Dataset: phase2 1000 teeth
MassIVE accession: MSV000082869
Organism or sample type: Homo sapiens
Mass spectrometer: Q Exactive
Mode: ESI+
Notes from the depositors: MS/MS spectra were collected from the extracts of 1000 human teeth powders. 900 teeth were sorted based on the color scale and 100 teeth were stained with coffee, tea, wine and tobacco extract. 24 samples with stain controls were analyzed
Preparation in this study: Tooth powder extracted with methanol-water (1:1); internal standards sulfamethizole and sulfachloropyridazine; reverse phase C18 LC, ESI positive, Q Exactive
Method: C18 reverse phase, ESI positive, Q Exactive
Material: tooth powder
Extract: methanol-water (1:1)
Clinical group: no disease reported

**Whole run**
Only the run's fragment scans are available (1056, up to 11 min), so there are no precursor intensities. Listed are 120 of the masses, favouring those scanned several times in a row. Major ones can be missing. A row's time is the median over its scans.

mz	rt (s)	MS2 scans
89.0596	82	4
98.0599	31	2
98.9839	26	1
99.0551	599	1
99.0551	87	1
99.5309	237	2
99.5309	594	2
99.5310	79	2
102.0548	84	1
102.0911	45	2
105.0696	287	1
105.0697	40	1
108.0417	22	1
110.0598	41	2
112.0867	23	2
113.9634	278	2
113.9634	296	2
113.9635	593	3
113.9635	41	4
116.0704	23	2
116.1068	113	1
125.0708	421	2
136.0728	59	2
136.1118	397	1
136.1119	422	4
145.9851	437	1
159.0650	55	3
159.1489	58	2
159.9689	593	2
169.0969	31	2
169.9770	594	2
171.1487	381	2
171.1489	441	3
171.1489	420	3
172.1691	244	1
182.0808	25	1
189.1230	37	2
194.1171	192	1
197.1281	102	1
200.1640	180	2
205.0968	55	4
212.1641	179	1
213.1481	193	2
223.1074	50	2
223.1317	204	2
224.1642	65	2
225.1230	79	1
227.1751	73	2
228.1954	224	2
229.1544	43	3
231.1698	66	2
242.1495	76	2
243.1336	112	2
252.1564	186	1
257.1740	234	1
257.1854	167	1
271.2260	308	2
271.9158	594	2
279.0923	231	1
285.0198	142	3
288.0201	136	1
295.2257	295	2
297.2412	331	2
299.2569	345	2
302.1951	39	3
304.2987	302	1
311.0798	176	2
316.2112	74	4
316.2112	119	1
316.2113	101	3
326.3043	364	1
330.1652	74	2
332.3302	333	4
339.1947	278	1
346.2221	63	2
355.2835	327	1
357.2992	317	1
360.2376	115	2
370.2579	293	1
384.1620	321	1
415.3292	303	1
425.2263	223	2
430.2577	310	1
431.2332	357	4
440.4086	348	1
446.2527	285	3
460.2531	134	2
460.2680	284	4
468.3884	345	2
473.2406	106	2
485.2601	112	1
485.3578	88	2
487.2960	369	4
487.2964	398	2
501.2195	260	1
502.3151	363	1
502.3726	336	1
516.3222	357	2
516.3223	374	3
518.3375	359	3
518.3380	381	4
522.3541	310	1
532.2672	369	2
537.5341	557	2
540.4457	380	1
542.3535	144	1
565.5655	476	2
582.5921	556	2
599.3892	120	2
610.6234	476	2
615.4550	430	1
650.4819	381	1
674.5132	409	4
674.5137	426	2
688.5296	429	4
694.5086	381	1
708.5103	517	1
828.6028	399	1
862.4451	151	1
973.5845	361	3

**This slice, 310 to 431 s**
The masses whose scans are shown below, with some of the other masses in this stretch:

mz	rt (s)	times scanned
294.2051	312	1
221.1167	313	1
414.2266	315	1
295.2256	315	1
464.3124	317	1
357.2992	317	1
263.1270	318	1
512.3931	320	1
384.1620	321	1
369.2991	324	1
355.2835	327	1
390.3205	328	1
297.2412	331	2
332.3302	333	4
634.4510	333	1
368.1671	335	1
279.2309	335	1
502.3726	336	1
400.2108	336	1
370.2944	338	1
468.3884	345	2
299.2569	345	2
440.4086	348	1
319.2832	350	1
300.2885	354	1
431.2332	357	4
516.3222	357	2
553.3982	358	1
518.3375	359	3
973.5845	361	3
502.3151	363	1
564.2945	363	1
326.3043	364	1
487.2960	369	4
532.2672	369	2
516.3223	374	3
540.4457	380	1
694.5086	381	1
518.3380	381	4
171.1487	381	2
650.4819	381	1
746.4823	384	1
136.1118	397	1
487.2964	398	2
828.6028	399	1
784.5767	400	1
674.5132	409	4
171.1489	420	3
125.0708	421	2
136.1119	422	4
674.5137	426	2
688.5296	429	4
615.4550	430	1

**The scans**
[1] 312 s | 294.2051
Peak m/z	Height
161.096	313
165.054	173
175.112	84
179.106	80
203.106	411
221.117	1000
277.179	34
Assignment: The ion is C17H28NO3+. Likely class: Benzene and substituted derivatives.
Annotated peaks: 221.117 C13H17O3+ loss of C4H11N | 179.106 C11H15O2+ | 175.112 C12H15O+ | 165.054 C9H9O3+ | 161.096 C11H13O+

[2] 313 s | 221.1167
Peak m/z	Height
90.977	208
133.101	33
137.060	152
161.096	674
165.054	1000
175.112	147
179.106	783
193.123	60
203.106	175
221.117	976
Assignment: The ion is C13H17O3+.
Annotated peaks: 221.117 C13H17O3+ precursor | 203.106 C13H15O2+ loss of H2O | 193.123 C12H17O2+ loss of CO | 179.106 C11H15O2+ loss of C2H2O | 175.112 C12H15O+ loss of CH2O2 | 165.054 C9H9O3+ loss of C4H8 | 161.096 C11H13O+ loss of C2H4O2 | 137.060 C8H9O2+ loss of C5H8O

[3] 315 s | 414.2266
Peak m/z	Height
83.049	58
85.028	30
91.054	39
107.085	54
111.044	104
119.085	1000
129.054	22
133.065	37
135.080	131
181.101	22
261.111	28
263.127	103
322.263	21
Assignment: C24H32NO5+; most likely C24H28O5 as [M+NH4]+. No structure assigned.
Annotated peaks: 263.127 C15H19O4+ | 135.080 C9H11O+ | 119.085 C9H11+ | 111.044 C6H7O2+ | 107.085 C8H11+ | 83.049 C5H7O+

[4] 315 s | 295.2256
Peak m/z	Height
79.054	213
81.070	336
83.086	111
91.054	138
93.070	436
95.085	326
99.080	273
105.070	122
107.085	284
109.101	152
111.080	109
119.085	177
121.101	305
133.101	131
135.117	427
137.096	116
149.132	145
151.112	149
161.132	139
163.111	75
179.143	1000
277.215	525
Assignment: FA 18:3;O, C18H30O3, [M+H]+ (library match).
Annotated peaks: 277.215 C18H29O2+ loss of H2O | 179.143 C12H19O+ | 163.111 C11H15O+ | 161.132 C12H17+ | 151.112 C10H15O+ | 149.132 C11H17+ | 137.096 C9H13O+ | 135.117 C10H15+ | 133.101 C10H13+ | 121.101 C9H13+ | 119.085 C9H11+ | 111.080 C7H11O+ | 109.101 C8H13+ | 107.085 C8H11+ | 105.070 C8H9+ | 99.080 C6H11O+ | 95.085 C7H11+ | 93.070 C7H9+ | 91.054 C7H7+ | 83.086 C6H11+ | 81.070 C6H9+ | 79.054 C6H7+

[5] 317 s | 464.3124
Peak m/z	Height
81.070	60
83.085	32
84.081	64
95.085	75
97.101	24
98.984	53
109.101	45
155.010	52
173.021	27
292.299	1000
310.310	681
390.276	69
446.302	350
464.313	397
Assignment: C23H47NO6P+; most likely C23H46NO6P as [M+H]+. No structure assigned.
Annotated peaks: 464.313 C23H47NO6P+ precursor | 446.302 C23H45NO5P+ loss of H2O | 390.276 C20H41NO4P+ loss of C3H6O2 | 310.310 C20H40NO+ | 292.299 C20H38N+ | 155.010 C3H8O5P+ | 109.101 C8H13+ | 98.984 H4O4P+ | 95.085 C7H11+ | 84.081 C5H10N+ | 81.070 C6H9+
Ranked candidates for C23H46NO6P [M+H]+: CCCCCC=CCC=CCCCCCCCCNCCOP(=O)(O)OCC(O)CO (in silico): 0.13 | something else: 0.87

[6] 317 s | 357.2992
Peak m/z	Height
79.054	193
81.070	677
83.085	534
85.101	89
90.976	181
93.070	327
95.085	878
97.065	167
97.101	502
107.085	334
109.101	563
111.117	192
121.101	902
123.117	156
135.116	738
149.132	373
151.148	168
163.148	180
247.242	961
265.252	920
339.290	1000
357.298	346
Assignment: [M+H]+ of MG 18:1, C21H40O4; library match, given at the level the spectrum supports.
Annotated peaks: 357.298 C21H41O4+ precursor | 339.290 C21H39O3+ loss of H2O | 265.252 C18H33O+ loss of C3H8O3 | 247.242 C18H31+ | 163.148 C12H19+ | 151.148 C11H19+ | 149.132 C11H17+ | 135.116 C10H15+ | 123.117 C9H15+ | 121.101 C9H13+ | 111.117 C8H15+ | 109.101 C8H13+ | 107.085 C8H11+ | 97.101 C7H13+ | 97.065 C6H9O+ | 95.085 C7H11+ | 93.070 C7H9+ | 85.101 C6H13+ | 83.085 C6H11+ | 81.070 C6H9+

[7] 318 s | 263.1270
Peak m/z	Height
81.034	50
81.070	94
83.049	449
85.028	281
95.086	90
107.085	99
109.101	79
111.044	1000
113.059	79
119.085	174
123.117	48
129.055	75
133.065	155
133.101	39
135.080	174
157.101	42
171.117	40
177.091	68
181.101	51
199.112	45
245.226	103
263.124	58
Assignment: The ion is C15H19O4+.
Annotated peaks: 199.112 C14H15O+ loss of CH2O2 + H2O | 181.101 C14H13+ | 177.091 C11H13O2+ loss of C4H6O2 | 157.101 C12H13+ | 135.080 C9H11O+ | 133.065 C9H9O+ | 129.055 C6H9O3+ | 123.117 C9H15+ | 119.085 C9H11+ | 113.059 C6H9O2+ | 111.044 C6H7O2+ | 109.101 C8H13+ | 107.085 C8H11+ | 95.086 C7H11+ | 85.028 C4H5O2+ | 83.049 C5H7O+ | 81.070 C6H9+ | 81.034 C5H5O+

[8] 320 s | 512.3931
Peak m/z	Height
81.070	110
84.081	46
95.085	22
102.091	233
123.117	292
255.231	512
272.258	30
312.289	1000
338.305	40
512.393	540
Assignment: Tentative composition C29H54NO6+.
Annotated peaks: 512.393 C29H54NO6+ precursor | 312.289 C19H38NO2+ | 255.231 C16H31O2+ | 123.117 C9H15+ | 102.091 C5H12NO+ | 84.081 C5H10N+ | 81.070 C6H9+

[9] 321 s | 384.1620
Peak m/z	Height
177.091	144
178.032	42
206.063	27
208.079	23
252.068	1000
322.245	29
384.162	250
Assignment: C22H26NO3S+; most likely C22H25NO3S as [M+H]+. No structure assigned.
Annotated peaks: 384.162 C22H26NO3S+ precursor | 252.068 C12H14NO3S+ | 178.032 C9H8NOS+ | 177.091 C11H13O2+

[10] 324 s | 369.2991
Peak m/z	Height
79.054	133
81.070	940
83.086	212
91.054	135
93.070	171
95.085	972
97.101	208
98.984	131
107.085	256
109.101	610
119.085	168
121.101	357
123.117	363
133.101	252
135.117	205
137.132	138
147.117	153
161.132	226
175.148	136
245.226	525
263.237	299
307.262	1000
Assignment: Level 3: related to MG 18:2, with +CH2 (+14.0157 Da). (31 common, 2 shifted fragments) Likely C22H40O4, observed as [M+H]+. Suggests one more CH2 (methylated form or homolog). The link is tentative.
Annotated peaks: 263.237 C18H31O+ | 175.148 C13H19+ | 161.132 C12H17+ | 147.117 C11H15+ | 137.132 C10H17+ | 135.117 C10H15+ | 133.101 C10H13+ | 123.117 C9H15+ | 121.101 C9H13+ | 119.085 C9H11+ | 109.101 C8H13+ | 107.085 C8H11+ | 97.101 C7H13+ | 95.085 C7H11+ | 93.070 C7H9+ | 91.054 C7H7+ | 83.086 C6H11+ | 81.070 C6H9+ | 79.054 C6H7+

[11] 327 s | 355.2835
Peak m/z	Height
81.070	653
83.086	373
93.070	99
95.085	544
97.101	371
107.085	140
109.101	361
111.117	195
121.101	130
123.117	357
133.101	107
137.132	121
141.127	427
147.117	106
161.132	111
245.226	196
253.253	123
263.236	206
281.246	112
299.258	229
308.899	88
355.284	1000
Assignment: The ion is C21H39O4+.
Annotated peaks: 355.284 C21H39O4+ precursor | 299.258 C18H35O3+ loss of C3H4O | 281.246 C18H33O2+ loss of C3H6O2 | 263.236 C18H31O+ loss of C3H8O3 | 253.253 C17H33O+ | 245.226 C18H29+ | 161.132 C12H17+ | 147.117 C11H15+ | 141.127 C9H17O+ | 137.132 C10H17+ | 133.101 C10H13+ | 123.117 C9H15+ | 121.101 C9H13+ | 111.117 C8H15+ | 109.101 C8H13+ | 107.085 C8H11+ | 97.101 C7H13+ | 95.085 C7H11+ | 93.070 C7H9+ | 83.086 C6H11+ | 81.070 C6H9+

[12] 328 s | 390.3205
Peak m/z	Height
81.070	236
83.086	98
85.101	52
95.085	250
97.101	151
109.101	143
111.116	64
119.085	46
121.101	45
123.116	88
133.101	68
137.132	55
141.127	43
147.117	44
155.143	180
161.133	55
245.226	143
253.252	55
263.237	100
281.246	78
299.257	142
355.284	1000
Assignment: Probably MG 18:1;O, C21H40O5, as [M+NH4]+.
Annotated peaks: 355.284 C21H39O4+ loss of H2O + NH3 | 299.257 C18H35O3+ loss of C3H9NO2 | 281.246 C18H33O2+ | 263.237 C18H31O+ | 253.252 C17H33O+ | 245.226 C18H29+ | 161.133 C12H17+ | 155.143 C10H19O+ | 147.117 C11H15+ | 141.127 C9H17O+ | 137.132 C10H17+ | 133.101 C10H13+ | 123.116 C9H15+ | 121.101 C9H13+ | 119.085 C9H11+ | 111.116 C8H15+ | 109.101 C8H13+ | 97.101 C7H13+ | 95.085 C7H11+ | 85.101 C6H13+ | 83.086 C6H11+ | 81.070 C6H9+

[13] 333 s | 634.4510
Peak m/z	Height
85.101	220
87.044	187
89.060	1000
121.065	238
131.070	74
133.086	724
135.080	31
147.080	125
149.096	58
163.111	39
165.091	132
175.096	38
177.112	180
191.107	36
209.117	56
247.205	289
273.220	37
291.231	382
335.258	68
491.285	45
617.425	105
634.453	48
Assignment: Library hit: Nonoxynol-9; C33H60O10; [M+NH4]+; CCCCCCCCCc1ccc(OCCOCCOCCOCCOCCOCCOCCOCCOCCO)cc1.
Annotated peaks: 634.453 C33H64NO10+ precursor | 617.425 C33H61O10+ loss of NH3 | 491.285 C24H43O10+ | 335.258 C21H35O3+ | 291.231 C19H31O2+ | 273.220 C19H29O+ | 247.205 C17H27O+ | 209.117 C12H17O3+ | 191.107 C12H15O2+ | 177.112 C8H17O4+ | 175.096 C8H15O4+ | 165.091 C10H13O2+ | 163.111 C11H15O+ | 149.096 C10H13O+ | 147.080 C10H11O+ | 135.080 C9H11O+ | 133.086 C6H13O3+ | 131.070 C6H11O3+ | 121.065 C8H9O+ | 89.060 C4H9O2+ | 87.044 C4H7O2+ | 85.101 C6H13+

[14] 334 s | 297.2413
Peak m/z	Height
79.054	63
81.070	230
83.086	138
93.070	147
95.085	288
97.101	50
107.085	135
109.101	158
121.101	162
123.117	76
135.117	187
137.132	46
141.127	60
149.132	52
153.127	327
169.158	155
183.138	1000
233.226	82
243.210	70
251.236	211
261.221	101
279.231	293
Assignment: C18H33O3+; most likely C18H32O3 as [M+H]+. No structure assigned.
Annotated peaks: 279.231 C18H31O2+ loss of H2O | 261.221 C18H29O+ loss of 2 H2O | 251.236 C17H31O+ loss of CH2O2 | 243.210 C18H27+ loss of 3 H2O | 233.226 C17H29+ loss of CH2O2 + H2O | 183.138 C11H19O2+ | 169.158 C11H21O+ | 153.127 C10H17O+ | 149.132 C11H17+ | 141.127 C9H17O+ | 137.132 C10H17+ | 135.117 C10H15+ | 123.117 C9H15+ | 121.101 C9H13+ | 109.101 C8H13+ | 107.085 C8H11+ | 97.101 C7H13+ | 95.085 C7H11+ | 93.070 C7H9+ | 83.086 C6H11+ | 81.070 C6H9+ | 79.054 C6H7+

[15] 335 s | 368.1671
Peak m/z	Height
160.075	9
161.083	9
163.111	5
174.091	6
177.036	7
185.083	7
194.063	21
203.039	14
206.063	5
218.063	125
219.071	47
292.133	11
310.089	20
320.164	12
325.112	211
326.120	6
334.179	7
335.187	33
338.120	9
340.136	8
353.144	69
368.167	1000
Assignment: C22H26NO2S+; most likely C22H25NO2S as [M+H]+. No structure assigned.
Annotated peaks: 368.167 C22H26NO2S+ precursor | 353.144 C21H23NO2S+• | 338.120 C20H20NO2S+ loss of C2H6 | 335.187 C22H25NO2+• | 325.112 C19H19NO2S+• | 320.164 C21H22NO2+ loss of CH4S | 310.089 C18H16NO2S+ loss of C4H10 | 292.133 C19H18NO2+ loss of C3H8S | 219.071 C12H13NOS+• | 218.063 C12H12NOS+ | 194.063 C10H12NOS+ | 160.075 C10H10NO+

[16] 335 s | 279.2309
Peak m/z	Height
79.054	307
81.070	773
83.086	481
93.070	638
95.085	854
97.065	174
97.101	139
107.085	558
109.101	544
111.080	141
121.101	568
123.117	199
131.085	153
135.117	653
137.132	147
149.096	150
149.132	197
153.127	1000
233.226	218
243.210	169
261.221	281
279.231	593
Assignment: Comes out with scan 14, and the two masses fit one molecule, C18H32O3, as [M+H]+ there and [M+H-H2O]+ here. So this ion is probably C18H31O2+.
Annotated peaks: 279.231 C18H31O2+ precursor | 261.221 C18H29O+ loss of H2O | 243.210 C18H27+ loss of 2 H2O | 233.226 C17H29+ loss of CH2O2 | 153.127 C10H17O+ | 149.132 C11H17+ | 149.096 C10H13O+ | 137.132 C10H17+ | 135.117 C10H15+ | 131.085 C10H11+ | 123.117 C9H15+ | 121.101 C9H13+ | 111.080 C7H11O+ | 109.101 C8H13+ | 107.085 C8H11+ | 97.101 C7H13+ | 97.065 C6H9O+ | 95.085 C7H11+ | 93.070 C7H9+ | 83.086 C6H11+ | 81.070 C6H9+ | 79.054 C6H7+

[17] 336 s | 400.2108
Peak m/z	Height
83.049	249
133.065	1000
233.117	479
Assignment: C23H30NO5+; most likely C23H26O5 as [M+NH4]+. No structure assigned. Likely class: Benzene and substituted derivatives.
Annotated peaks: 233.117 C14H17O3+ | 133.065 C9H9O+ | 83.049 C5H7O+

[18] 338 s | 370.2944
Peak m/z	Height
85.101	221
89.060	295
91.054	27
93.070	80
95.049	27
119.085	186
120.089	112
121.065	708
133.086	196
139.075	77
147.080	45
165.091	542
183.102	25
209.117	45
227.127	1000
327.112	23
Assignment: C21H40NO4+; most likely C21H36O4 as [M+NH4]+. No structure assigned. Likely class: Phenol ethers.
Annotated peaks: 227.127 C12H19O4+ | 165.091 C10H13O2+ | 147.080 C10H11O+ | 139.075 C8H11O2+ | 121.065 C8H9O+ | 119.085 C9H11+ | 93.070 C7H9+ | 85.101 C6H13+
Ranked candidates for C21H36O4 [M+NH4]+: CCCCCCC(C)(C)c1ccc(OCCOCCOCCO)cc1: 0.29 | something else: 0.71

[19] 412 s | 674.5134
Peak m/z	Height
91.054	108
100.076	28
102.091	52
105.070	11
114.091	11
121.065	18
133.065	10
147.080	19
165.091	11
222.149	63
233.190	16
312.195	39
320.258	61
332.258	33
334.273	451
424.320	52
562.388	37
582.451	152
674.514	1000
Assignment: Ranked ion formulas (unconfirmed): C44H68NO4+ 0.54. Assuming C44H68NO4+: fragments: 582.451 C37H60NO4+, 562.388 C36H52NO4+, 424.320 C28H42NO2+, 334.273 C21H36NO2+, 332.258 C21H34NO2+, 320.258 C20H34NO2+, 312.195 C20H26NO2+, 222.149 C13H20NO2+, 147.080 C10H11O+, 121.065 C8H9O+, 91.054 C7H7+.

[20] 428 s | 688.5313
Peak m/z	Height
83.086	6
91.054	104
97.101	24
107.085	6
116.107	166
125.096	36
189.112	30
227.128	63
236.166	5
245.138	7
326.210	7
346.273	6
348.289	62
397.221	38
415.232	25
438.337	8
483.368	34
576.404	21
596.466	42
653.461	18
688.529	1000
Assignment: Small ions: 125.096 C8H13O+, 116.107 C6H14NO+, 97.101 C7H13+, 91.054 C7H7+. Often a marker: 91.054 (benzyl or tropylium); isomers are possible.

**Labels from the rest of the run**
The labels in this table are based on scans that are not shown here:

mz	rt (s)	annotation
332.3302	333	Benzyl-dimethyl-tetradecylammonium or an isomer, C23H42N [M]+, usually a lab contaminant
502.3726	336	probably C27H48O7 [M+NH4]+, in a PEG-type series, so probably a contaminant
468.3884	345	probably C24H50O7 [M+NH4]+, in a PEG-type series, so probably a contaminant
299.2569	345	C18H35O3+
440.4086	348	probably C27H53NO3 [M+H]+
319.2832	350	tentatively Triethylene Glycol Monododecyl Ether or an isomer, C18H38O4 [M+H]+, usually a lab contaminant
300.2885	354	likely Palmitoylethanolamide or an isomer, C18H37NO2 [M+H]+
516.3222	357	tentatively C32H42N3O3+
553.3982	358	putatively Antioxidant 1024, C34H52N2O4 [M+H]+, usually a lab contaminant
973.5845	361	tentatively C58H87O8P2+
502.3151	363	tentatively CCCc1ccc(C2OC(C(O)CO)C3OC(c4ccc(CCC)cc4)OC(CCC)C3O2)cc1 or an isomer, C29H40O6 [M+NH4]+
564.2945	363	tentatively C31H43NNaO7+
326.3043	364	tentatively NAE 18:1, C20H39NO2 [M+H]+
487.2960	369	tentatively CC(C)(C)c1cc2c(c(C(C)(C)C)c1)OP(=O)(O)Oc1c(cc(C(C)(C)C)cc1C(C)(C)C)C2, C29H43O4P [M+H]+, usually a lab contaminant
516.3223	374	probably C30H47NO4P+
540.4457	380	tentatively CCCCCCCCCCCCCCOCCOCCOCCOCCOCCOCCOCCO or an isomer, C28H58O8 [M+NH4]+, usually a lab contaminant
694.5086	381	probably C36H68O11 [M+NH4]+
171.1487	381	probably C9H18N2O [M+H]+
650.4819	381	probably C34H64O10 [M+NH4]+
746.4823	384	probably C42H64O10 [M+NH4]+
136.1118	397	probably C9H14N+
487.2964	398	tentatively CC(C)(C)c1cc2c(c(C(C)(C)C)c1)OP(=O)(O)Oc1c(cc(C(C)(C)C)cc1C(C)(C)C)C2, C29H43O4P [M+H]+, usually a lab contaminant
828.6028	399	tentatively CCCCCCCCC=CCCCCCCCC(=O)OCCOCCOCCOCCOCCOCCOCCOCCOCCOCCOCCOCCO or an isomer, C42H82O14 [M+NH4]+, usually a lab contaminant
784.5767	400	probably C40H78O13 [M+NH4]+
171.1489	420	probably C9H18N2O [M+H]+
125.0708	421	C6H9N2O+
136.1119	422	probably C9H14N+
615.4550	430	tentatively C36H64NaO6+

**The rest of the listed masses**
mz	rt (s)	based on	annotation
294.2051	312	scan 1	C17H28NO3+
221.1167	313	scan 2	C13H17O3+
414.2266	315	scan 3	probably C24H28O5 [M+NH4]+
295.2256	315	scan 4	putatively FA 18:3;O, C18H30O3 [M+H]+
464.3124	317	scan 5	probably C23H46NO6P [M+H]+
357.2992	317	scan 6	putatively MG 18:1, C21H40O4 [M+H]+
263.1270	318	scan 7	C15H19O4+
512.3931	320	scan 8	tentatively C29H54NO6+
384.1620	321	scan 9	probably C22H25NO3S [M+H]+
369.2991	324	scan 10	probably C22H40O4 [M+H]+
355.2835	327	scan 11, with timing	probably [M+H-H2O]+ of the molecule that gives 390.3205 (likely MG 18:1;O)
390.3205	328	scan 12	likely MG 18:1;O, C21H40O5 [M+NH4]+
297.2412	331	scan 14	probably C18H32O3 [M+H]+
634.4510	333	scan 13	putatively Nonoxynol-9, C33H60O10 [M+NH4]+, usually a lab contaminant
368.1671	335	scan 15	probably C22H25NO2S [M+H]+
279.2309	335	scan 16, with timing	probably [M+H-H2O]+ of the molecule that gives 297.2412 (C18H32O3)
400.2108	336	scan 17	probably C23H26O5 [M+NH4]+
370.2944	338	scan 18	probably C21H36O4 [M+NH4]+
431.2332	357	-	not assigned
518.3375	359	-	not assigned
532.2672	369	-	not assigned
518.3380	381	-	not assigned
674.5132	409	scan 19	not assigned
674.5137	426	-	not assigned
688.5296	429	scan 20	not assigned

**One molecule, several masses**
- At 328 s, 2 masses probably come from one molecule, likely MG 18:1;O (C21H40O5): 390.3205 [M+NH4]+ and 355.2835 [M+H-H2O]+.
- At 331 s, 2 masses probably come from one molecule, C18H32O3: 297.2412 [M+H]+ and 279.2309 [M+H-H2O]+.